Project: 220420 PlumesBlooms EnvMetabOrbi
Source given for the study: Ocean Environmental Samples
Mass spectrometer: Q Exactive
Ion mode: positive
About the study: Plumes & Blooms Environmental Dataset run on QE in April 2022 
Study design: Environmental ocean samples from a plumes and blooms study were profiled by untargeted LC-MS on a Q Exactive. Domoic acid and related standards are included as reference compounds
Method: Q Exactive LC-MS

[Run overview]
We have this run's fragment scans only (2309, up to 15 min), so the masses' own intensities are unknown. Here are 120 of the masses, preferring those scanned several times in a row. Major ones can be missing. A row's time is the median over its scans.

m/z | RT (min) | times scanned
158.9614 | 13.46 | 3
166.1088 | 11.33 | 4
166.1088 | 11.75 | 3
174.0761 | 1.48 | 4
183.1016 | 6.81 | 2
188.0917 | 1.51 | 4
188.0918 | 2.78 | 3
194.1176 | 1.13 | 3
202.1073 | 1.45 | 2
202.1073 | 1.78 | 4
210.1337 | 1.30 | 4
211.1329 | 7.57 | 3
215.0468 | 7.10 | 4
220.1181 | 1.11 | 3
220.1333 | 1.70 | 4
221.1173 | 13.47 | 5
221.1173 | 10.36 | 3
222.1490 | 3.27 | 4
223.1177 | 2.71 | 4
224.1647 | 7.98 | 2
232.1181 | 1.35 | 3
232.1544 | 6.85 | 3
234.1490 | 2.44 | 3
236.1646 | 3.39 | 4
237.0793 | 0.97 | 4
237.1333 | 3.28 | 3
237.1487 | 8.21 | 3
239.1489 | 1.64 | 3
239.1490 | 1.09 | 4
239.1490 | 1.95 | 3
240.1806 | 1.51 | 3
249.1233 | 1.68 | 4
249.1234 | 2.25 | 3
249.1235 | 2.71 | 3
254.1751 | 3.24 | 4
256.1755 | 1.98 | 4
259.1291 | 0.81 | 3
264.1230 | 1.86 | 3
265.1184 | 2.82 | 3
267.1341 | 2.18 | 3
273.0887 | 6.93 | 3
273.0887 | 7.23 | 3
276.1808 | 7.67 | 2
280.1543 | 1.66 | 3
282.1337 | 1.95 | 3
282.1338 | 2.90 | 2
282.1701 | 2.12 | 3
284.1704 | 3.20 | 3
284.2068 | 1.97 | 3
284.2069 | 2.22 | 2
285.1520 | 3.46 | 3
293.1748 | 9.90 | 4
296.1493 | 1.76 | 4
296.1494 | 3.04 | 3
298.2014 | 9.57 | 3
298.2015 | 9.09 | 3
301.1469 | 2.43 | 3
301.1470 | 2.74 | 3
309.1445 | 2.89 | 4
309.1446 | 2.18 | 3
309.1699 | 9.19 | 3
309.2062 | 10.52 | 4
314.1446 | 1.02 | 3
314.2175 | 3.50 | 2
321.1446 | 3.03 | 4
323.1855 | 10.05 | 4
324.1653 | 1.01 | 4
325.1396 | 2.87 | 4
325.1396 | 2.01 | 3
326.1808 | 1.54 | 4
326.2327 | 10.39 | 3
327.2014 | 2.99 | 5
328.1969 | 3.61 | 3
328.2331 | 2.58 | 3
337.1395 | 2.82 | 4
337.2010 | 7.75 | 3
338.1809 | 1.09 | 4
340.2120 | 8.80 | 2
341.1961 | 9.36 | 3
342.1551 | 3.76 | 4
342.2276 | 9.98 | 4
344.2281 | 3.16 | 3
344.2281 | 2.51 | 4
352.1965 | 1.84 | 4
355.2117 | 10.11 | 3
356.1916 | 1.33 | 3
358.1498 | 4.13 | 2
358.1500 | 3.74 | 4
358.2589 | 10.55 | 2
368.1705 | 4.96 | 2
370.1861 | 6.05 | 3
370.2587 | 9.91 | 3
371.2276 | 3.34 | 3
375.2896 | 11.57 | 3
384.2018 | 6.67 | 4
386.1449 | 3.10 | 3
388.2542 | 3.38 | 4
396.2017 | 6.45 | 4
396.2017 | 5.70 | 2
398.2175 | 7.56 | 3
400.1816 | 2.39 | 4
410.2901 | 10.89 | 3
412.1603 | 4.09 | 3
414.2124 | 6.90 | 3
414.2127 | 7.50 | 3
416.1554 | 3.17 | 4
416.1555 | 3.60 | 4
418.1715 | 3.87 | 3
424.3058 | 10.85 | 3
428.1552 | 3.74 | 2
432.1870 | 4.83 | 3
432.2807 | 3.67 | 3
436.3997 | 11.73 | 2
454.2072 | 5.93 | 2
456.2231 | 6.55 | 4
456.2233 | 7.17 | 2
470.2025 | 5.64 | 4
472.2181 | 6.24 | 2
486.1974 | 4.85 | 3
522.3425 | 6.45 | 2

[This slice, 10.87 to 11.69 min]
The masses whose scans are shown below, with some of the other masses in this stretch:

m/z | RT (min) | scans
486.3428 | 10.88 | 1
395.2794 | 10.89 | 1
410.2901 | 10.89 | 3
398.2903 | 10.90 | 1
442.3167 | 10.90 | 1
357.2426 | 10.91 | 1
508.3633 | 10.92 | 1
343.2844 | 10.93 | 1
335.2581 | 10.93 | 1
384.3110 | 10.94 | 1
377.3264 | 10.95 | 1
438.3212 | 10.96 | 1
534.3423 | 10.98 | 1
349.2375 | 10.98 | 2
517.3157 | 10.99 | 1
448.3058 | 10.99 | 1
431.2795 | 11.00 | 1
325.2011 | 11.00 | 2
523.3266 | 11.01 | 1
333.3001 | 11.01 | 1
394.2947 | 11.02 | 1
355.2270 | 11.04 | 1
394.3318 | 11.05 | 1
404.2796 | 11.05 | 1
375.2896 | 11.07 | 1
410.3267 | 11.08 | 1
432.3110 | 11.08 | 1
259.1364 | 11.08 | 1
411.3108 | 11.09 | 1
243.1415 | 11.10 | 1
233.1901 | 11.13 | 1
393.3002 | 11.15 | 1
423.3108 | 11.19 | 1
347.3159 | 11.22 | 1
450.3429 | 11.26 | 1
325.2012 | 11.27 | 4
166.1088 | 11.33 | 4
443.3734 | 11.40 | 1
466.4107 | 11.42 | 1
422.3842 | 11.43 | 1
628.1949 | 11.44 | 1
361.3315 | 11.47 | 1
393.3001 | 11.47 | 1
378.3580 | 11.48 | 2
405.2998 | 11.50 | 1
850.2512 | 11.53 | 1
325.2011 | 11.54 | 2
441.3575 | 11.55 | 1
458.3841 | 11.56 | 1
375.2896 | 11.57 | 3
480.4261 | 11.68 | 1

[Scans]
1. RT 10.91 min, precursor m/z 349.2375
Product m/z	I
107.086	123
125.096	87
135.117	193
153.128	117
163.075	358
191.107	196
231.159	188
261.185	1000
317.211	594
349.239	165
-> Ion C21H33O4+, likely [M+H]+ of C21H32O4; structure open.
Assigned peaks:
107.086 = C8H11+
125.096 = C8H13O+
135.117 = C10H15+
153.128 = C10H17O+
163.075 = C10H11O2+
191.107 = C12H15O2+
231.159 = C12H23O4+
261.185 = C17H25O2+
317.211 = C20H29O3+
349.239 = C21H33O4+ (precursor)

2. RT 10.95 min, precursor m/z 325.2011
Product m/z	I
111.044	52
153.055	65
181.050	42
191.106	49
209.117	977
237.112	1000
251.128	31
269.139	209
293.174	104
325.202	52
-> Ion C18H29O5+, likely [M+H]+ of C18H28O5; structure open.
Assigned peaks:
111.044 = C6H7O2+
153.055 = C8H9O3+
181.050 = C9H9O4+
191.106 = C12H15O2+
209.117 = C12H17O3+
237.112 = C13H17O4+
269.139 = C14H21O5+
293.174 = C17H25O4+
325.202 = C18H29O5+ (precursor)

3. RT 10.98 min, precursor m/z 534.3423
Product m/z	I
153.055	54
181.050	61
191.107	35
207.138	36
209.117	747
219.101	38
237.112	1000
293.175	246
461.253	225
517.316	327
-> Ion C30H48NO7+, likely [M+NH4]+ of C30H44O7; structure open.
Assigned peaks:
153.055 = C8H9O3+
181.050 = C9H9O4+
209.117 = C12H17O3+
237.112 = C13H17O4+
293.175 = C17H25O4+
461.253 = C26H37O7+
517.316 = C30H45O7+

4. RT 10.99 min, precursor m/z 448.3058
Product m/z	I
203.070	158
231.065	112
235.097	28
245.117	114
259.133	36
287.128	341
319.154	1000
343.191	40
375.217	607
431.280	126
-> Tentative composition C26H42NO5+.
Assigned peaks:
203.070 = C12H11O3+
231.065 = C13H11O4+
245.117 = C15H17O3+
319.154 = C18H23O5+
375.217 = C22H31O5+
431.280 = C26H39O5+

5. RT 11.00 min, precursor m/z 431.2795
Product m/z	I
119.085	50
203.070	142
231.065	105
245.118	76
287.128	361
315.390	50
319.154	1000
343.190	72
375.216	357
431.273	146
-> Ion C26H39O5+, likely [M+H]+ of C26H38O5; structure open.
Assigned peaks:
119.085 = C9H11+
203.070 = C12H11O3+
231.065 = C13H11O4+
245.118 = C15H17O3+
287.128 = C17H19O4+
319.154 = C18H23O5+
343.190 = C21H27O4+
375.216 = C22H31O5+

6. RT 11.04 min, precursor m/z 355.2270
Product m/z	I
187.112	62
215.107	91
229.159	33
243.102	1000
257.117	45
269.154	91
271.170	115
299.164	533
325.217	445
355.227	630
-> Composition C23H31O3+; not identified further.
Assigned peaks:
187.112 = C13H15O+
215.107 = C14H15O2+
243.102 = C15H15O3+
257.117 = C16H17O3+
269.154 = C18H21O2+
271.170 = C18H23O2+
299.164 = C19H23O3+
325.217 = C22H29O2+
355.227 = C23H31O3+ (precursor)

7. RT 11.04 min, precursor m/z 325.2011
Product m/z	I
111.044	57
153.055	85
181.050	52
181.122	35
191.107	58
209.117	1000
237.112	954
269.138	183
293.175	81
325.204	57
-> Ion C18H29O5+, likely [M+H]+ of C18H28O5; structure open.
Assigned peaks:
111.044 = C6H7O2+
153.055 = C8H9O3+
181.050 = C9H9O4+
191.107 = C12H15O2+
209.117 = C12H17O3+
237.112 = C13H17O4+
269.138 = C14H21O5+
293.175 = C17H25O4+
325.204 = C18H29O5+ (precursor)

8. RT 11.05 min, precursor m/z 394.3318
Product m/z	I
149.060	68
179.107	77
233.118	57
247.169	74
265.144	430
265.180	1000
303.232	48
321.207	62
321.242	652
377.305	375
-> Ion C24H44NO3+, likely [M+NH4]+ of C24H40O3; structure open.
Assigned peaks:
149.060 = C9H9O2+
179.107 = C11H15O2+
265.180 = C16H25O3+
321.242 = C20H33O3+
377.305 = C24H41O3+

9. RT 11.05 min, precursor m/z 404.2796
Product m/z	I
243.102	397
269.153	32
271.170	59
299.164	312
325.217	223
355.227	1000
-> Tentative composition C24H38NO4+. Another ion of the same compound would help confirm this.
Assigned peaks:
271.170 = C18H23O2+
325.217 = C22H29O2+
355.227 = C23H31O3+

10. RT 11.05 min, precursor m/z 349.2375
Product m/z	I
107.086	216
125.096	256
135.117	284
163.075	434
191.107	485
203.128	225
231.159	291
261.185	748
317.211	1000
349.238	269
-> Ion C21H33O4+, likely [M+H]+ of C21H32O4; structure open.
Assigned peaks:
107.086 = C8H11+
125.096 = C8H13O+
135.117 = C10H15+
163.075 = C10H11O2+
191.107 = C12H15O2+
203.128 = C10H19O4+
231.159 = C12H23O4+
261.185 = C17H25O2+
317.211 = C20H29O3+
349.238 = C21H33O4+ (precursor)

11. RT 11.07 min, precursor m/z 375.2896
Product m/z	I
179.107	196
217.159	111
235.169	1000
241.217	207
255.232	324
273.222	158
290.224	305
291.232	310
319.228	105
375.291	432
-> Ion C24H39O3+, likely [M+H]+ of C24H38O3; structure open.
Assigned peaks:
179.107 = C11H15O2+
217.159 = C15H21O+
235.169 = C15H23O2+
241.217 = C15H29O2+
255.232 = C16H31O2+
273.222 = C19H29O+
290.224 = C19H30O2+•
291.232 = C19H31O2+
319.228 = C20H31O3+
375.291 = C24H39O3+ (precursor)

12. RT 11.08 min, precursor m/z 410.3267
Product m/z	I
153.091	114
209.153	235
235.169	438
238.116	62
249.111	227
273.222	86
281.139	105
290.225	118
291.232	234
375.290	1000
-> Tentative composition C24H44NO4+.
Assigned peaks:
153.091 = C9H13O2+
209.153 = C13H21O2+
235.169 = C15H23O2+
290.225 = C19H30O2+•
291.232 = C19H31O2+
375.290 = C24H39O3+

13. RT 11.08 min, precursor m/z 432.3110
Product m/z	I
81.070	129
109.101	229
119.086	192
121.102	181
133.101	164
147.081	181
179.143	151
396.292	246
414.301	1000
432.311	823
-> Composition C26H42NO4+; not identified further.
Assigned peaks:
81.070 = C6H9+
109.101 = C8H13+
119.086 = C9H11+
121.102 = C9H13+
133.101 = C10H13+
147.081 = C10H11O+
179.143 = C12H19O+
414.301 = C26H40NO3+
432.311 = C26H42NO4+ (precursor)

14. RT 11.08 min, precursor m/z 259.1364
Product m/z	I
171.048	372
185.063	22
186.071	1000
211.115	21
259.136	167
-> Candidate ion formulas, none certain: C13H23O3S+ 0.89. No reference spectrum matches.

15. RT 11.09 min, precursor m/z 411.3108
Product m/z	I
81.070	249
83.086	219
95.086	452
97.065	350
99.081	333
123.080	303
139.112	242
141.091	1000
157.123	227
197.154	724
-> Tentative composition C24H43O5+.
Assigned peaks:
81.070 = C6H9+
83.086 = C6H11+
95.086 = C7H11+
97.065 = C6H9O+
99.081 = C6H11O+
123.080 = C8H11O+
139.112 = C9H15O+
141.091 = C8H13O2+
157.123 = C9H17O2+
197.154 = C12H21O2+

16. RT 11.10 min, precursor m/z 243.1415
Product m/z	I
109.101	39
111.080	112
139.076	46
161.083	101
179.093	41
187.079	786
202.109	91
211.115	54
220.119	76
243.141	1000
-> Ion C13H23O2S+, likely [M+H]+ of C13H22O2S; structure open.
Assigned peaks:
109.101 = C8H13+
111.080 = C7H11O+
139.076 = C8H11O2+
187.079 = C9H15O2S+
211.115 = C12H19OS+
243.141 = C13H23O2S+ (precursor)

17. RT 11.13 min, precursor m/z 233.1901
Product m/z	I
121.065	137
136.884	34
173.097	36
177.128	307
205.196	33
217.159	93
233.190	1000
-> Composition C16H25O+; not identified further.
Assigned peaks:
121.065 = C8H9O+
177.128 = C12H17O+
205.196 = C15H25+
217.159 = C15H21O+
233.190 = C16H25O+ (precursor)

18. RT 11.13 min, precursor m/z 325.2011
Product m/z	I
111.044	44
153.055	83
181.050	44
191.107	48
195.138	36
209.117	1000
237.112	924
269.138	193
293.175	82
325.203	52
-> Tentative composition C18H29O5+.
Assigned peaks:
111.044 = C6H7O2+
153.055 = C8H9O3+
181.050 = C9H9O4+
191.107 = C12H15O2+
209.117 = C12H17O3+
237.112 = C13H17O4+
269.138 = C14H21O5+
293.175 = C17H25O4+
325.203 = C18H29O5+ (precursor)

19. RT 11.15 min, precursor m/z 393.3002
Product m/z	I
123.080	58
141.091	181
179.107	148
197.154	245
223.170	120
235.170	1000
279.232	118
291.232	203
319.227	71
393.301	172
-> Composition C24H41O4+; not identified further.
Assigned peaks:
123.080 = C8H11O+
141.091 = C8H13O2+
179.107 = C11H15O2+
197.154 = C12H21O2+
223.170 = C14H23O2+
235.170 = C15H23O2+
279.232 = C18H31O2+
291.232 = C19H31O2+
319.227 = C20H31O3+
393.301 = C24H41O4+ (precursor)

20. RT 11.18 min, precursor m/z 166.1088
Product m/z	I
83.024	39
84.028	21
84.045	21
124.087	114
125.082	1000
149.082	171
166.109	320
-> Composition C7H12N5+; not identified further.
Assigned peaks:
124.087 = C6H10N3+
125.082 = C5H9N4+
149.082 = C7H9N4+
166.109 = C7H12N5+ (precursor)

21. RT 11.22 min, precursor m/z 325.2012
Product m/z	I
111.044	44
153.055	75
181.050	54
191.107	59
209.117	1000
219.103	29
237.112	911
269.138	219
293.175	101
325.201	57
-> Ion C18H29O5+, likely [M+H]+ of C18H28O5; structure open.
Assigned peaks:
111.044 = C6H7O2+
153.055 = C8H9O3+
181.050 = C9H9O4+
191.107 = C12H15O2+
209.117 = C12H17O3+
237.112 = C13H17O4+
269.138 = C14H21O5+
293.175 = C17H25O4+
325.201 = C18H29O5+ (precursor)

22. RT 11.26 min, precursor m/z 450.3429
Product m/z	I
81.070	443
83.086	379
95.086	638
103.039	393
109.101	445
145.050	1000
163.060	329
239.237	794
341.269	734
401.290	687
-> Ion C23H48NO7+, likely [M+NH4]+ of C23H44O7; structure open.
Assigned peaks:
81.070 = C6H9+
83.086 = C6H11+
95.086 = C7H11+
103.039 = C4H7O3+
109.101 = C8H13+
145.050 = C6H9O4+
163.060 = C6H11O5+
239.237 = C16H31O+
341.269 = C20H37O4+
401.290 = C22H41O6+

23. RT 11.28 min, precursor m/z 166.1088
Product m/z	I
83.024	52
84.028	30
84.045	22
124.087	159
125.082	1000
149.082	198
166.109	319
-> Composition C7H12N5+; not identified further.
Assigned peaks:
124.087 = C6H10N3+
125.082 = C5H9N4+
149.082 = C7H9N4+
166.109 = C7H12N5+ (precursor)

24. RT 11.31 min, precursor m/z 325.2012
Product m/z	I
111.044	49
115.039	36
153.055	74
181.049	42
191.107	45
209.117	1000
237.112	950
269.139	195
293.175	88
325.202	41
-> Ion C18H29O5+, likely [M+H]+ of C18H28O5; structure open.
Assigned peaks:
111.044 = C6H7O2+
153.055 = C8H9O3+
181.049 = C9H9O4+
191.107 = C12H15O2+
209.117 = C12H17O3+
237.112 = C13H17O4+
269.139 = C14H21O5+
293.175 = C17H25O4+
325.202 = C18H29O5+ (precursor)

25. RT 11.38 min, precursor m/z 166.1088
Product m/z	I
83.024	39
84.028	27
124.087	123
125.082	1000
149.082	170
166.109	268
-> Composition C7H12N5+; not identified further.
Assigned peaks:
124.087 = C6H10N3+
125.082 = C5H9N4+
149.082 = C7H9N4+
166.109 = C7H12N5+ (precursor)

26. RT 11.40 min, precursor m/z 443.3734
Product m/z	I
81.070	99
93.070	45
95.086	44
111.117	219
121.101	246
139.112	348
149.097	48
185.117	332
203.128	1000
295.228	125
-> Ion C26H51O5+, likely [M+H]+ of C26H50O5; structure open. Likely class: Fatty Acyls.
Assigned peaks:
81.070 = C6H9+
93.070 = C7H9+
95.086 = C7H11+
111.117 = C8H15+
121.101 = C9H13+
139.112 = C9H15O+
149.097 = C10H13O+
185.117 = C10H17O3+
203.128 = C10H19O4+

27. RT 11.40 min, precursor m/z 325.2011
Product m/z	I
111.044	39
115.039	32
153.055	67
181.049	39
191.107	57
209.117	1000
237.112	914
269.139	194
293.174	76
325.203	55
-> Tentative composition C18H29O5+.
Assigned peaks:
153.055 = C8H9O3+
191.107 = C12H15O2+
209.117 = C12H17O3+
237.112 = C13H17O4+
269.139 = C14H21O5+
293.174 = C17H25O4+
325.203 = C18H29O5+ (precursor)

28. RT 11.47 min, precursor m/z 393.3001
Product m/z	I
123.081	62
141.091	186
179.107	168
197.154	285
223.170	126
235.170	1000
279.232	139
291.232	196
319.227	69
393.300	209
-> Composition C24H41O4+; not identified further.
Assigned peaks:
123.081 = C8H11O+
141.091 = C8H13O2+
179.107 = C11H15O2+
197.154 = C12H21O2+
223.170 = C14H23O2+
235.170 = C15H23O2+
279.232 = C18H31O2+
291.232 = C19H31O2+
319.227 = C20H31O3+
393.300 = C24H41O4+ (precursor)

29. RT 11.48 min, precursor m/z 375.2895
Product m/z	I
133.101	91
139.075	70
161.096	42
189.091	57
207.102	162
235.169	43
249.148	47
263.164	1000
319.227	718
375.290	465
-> Composition C24H39O3+; not identified further.
Assigned peaks:
133.101 = C10H13+
139.075 = C8H11O2+
161.096 = C11H13O+
189.091 = C12H13O2+
207.102 = C12H15O3+
235.169 = C15H23O2+
249.148 = C15H21O3+
263.164 = C16H23O3+
319.227 = C20H31O3+
375.290 = C24H39O3+ (precursor)

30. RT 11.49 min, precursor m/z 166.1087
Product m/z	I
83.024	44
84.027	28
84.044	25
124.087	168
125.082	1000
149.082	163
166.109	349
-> Composition C7H12N5+; not identified further.
Assigned peaks:
124.087 = C6H10N3+
125.082 = C5H9N4+
149.082 = C7H9N4+
166.109 = C7H12N5+ (precursor)

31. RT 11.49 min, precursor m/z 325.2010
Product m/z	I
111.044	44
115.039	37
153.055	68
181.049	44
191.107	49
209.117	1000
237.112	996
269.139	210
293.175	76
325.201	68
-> Tentative composition C18H29O5+.
Assigned peaks:
111.044 = C6H7O2+
153.055 = C8H9O3+
181.049 = C9H9O4+
191.107 = C12H15O2+
209.117 = C12H17O3+
237.112 = C13H17O4+
269.139 = C14H21O5+
293.175 = C17H25O4+
325.201 = C18H29O5+ (precursor)

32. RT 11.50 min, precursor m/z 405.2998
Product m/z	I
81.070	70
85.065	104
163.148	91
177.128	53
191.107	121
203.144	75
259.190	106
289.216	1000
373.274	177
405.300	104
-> Ion C25H41O4+, likely [M+H]+ of C25H40O4; structure open.
Assigned peaks:
81.070 = C6H9+
85.065 = C5H9O+
163.148 = C12H19+
177.128 = C12H17O+
191.107 = C12H15O2+
203.144 = C14H19O+
259.190 = C14H27O4+
289.216 = C19H29O2+
373.274 = C24H37O3+
405.300 = C25H41O4+ (precursor)

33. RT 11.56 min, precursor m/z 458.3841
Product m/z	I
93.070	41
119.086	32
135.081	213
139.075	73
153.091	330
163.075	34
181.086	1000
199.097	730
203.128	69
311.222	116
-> Composition C26H52NO5+; not identified further. Likely class: Fatty Acyls.
Assigned peaks:
93.070 = C7H9+
135.081 = C9H11O+
139.075 = C8H11O2+
153.091 = C9H13O2+
181.086 = C10H13O3+
199.097 = C10H15O4+
203.128 = C10H19O4+

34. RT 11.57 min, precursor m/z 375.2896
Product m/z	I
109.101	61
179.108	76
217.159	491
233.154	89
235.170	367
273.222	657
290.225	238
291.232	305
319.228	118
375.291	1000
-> Tentative composition C24H39O3+.
Assigned peaks:
109.101 = C8H13+
179.108 = C11H15O2+
217.159 = C15H21O+
233.154 = C15H21O2+
235.170 = C15H23O2+
273.222 = C19H29O+
290.225 = C19H30O2+•
291.232 = C19H31O2+
319.228 = C20H31O3+
375.291 = C24H39O3+ (precursor)

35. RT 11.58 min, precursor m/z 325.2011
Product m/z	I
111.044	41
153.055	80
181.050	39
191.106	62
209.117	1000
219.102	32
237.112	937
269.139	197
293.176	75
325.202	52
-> Tentative composition C18H29O5+.
Assigned peaks:
111.044 = C6H7O2+
153.055 = C8H9O3+
191.106 = C12H15O2+
209.117 = C12H17O3+
237.112 = C13H17O4+
269.139 = C14H21O5+
293.176 = C17H25O4+
325.202 = C18H29O5+ (precursor)

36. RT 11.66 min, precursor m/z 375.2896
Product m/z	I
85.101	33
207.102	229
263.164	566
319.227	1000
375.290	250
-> Composition C24H39O3+; not identified further.
Assigned peaks:
207.102 = C12H15O3+
263.164 = C16H23O3+
319.227 = C20H31O3+
375.290 = C24H39O3+ (precursor)

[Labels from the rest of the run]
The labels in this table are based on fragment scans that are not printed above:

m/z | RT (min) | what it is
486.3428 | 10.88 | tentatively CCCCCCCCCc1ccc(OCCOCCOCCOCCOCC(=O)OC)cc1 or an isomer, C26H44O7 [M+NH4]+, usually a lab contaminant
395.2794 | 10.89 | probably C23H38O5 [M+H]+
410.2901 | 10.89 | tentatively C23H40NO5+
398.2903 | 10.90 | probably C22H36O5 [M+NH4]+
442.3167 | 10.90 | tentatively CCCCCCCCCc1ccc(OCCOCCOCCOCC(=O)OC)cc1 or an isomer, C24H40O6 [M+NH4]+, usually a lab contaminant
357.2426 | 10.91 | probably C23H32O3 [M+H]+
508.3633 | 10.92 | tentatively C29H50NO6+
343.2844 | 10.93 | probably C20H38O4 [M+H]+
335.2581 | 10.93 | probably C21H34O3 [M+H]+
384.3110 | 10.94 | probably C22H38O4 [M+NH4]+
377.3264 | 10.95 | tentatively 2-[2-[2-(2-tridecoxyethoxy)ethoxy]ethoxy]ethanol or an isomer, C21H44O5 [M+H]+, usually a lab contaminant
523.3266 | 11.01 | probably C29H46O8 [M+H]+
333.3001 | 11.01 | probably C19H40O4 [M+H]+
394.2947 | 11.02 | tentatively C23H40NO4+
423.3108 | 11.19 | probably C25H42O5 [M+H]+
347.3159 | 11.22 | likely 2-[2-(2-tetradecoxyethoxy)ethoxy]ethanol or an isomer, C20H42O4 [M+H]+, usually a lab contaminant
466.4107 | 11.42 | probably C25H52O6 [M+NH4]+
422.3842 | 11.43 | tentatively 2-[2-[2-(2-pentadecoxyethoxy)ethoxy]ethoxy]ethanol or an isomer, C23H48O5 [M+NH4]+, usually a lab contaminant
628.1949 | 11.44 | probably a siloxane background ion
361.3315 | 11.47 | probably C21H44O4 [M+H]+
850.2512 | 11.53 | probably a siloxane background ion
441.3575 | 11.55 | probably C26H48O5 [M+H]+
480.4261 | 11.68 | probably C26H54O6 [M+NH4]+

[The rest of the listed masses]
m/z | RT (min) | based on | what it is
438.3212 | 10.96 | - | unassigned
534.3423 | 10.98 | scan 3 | probably C30H44O7 [M+NH4]+
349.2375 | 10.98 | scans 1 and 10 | probably C21H32O4 [M+H]+
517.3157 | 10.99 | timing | probably [M+H]+ of the molecule that gives 534.3423 (C30H44O7)
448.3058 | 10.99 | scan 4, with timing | probably [M+NH4]+ of the molecule that gives 431.2795 (C26H38O5)
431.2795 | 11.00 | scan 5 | probably C26H38O5 [M+H]+
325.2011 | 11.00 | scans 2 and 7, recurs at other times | probably C18H28O5 [M+H]+ (perhaps background, or a peak's tail)
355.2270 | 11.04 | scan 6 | C23H31O3+
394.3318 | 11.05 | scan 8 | probably C24H40O3 [M+NH4]+
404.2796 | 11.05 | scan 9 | tentatively C24H38NO4+
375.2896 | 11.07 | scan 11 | probably C24H38O3 [M+H]+
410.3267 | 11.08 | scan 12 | tentatively C24H44NO4+
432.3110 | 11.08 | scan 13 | C26H42NO4+
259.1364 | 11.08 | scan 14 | unassigned
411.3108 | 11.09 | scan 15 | tentatively C24H43O5+
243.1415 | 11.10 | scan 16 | probably C13H22O2S [M+H]+
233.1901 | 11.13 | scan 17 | C16H25O+
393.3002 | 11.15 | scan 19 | C24H41O4+
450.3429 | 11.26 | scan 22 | probably C23H44O7 [M+NH4]+
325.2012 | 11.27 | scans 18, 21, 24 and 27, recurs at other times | probably C18H28O5 [M+H]+ (perhaps background, or a peak's tail)
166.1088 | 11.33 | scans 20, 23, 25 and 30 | C7H12N5+
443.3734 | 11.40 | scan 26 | probably C26H50O5 [M+H]+
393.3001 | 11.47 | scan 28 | C24H41O4+
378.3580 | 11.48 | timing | probably [M+NH4]+ of the molecule that gives 361.3315 (C21H44O4)
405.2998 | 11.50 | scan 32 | probably C25H40O4 [M+H]+
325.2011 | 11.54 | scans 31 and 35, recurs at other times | tentatively C18H29O5+ (perhaps background, or a peak's tail)
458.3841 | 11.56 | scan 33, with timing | probably [M+NH4]+ of the molecule that gives 441.3575 (C26H48O5)
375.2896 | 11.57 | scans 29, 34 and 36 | C24H39O3+

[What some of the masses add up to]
- At 10.98 min, 2 masses probably come from one molecule, C30H44O7: 534.3423 [M+NH4]+ and 517.3157 [M+H]+.
- At 11.00 min, 2 masses probably come from one molecule, C26H38O5: 431.2795 [M+H]+ and 448.3058 [M+NH4]+.
- At 11.47 min, 2 masses probably come from one molecule, C21H44O4: 361.3315 [M+H]+ and 378.3580 [M+NH4]+.
- At 11.55 min, 2 masses probably come from one molecule, C26H48O5: 441.3575 [M+H]+ and 458.3841 [M+NH4]+.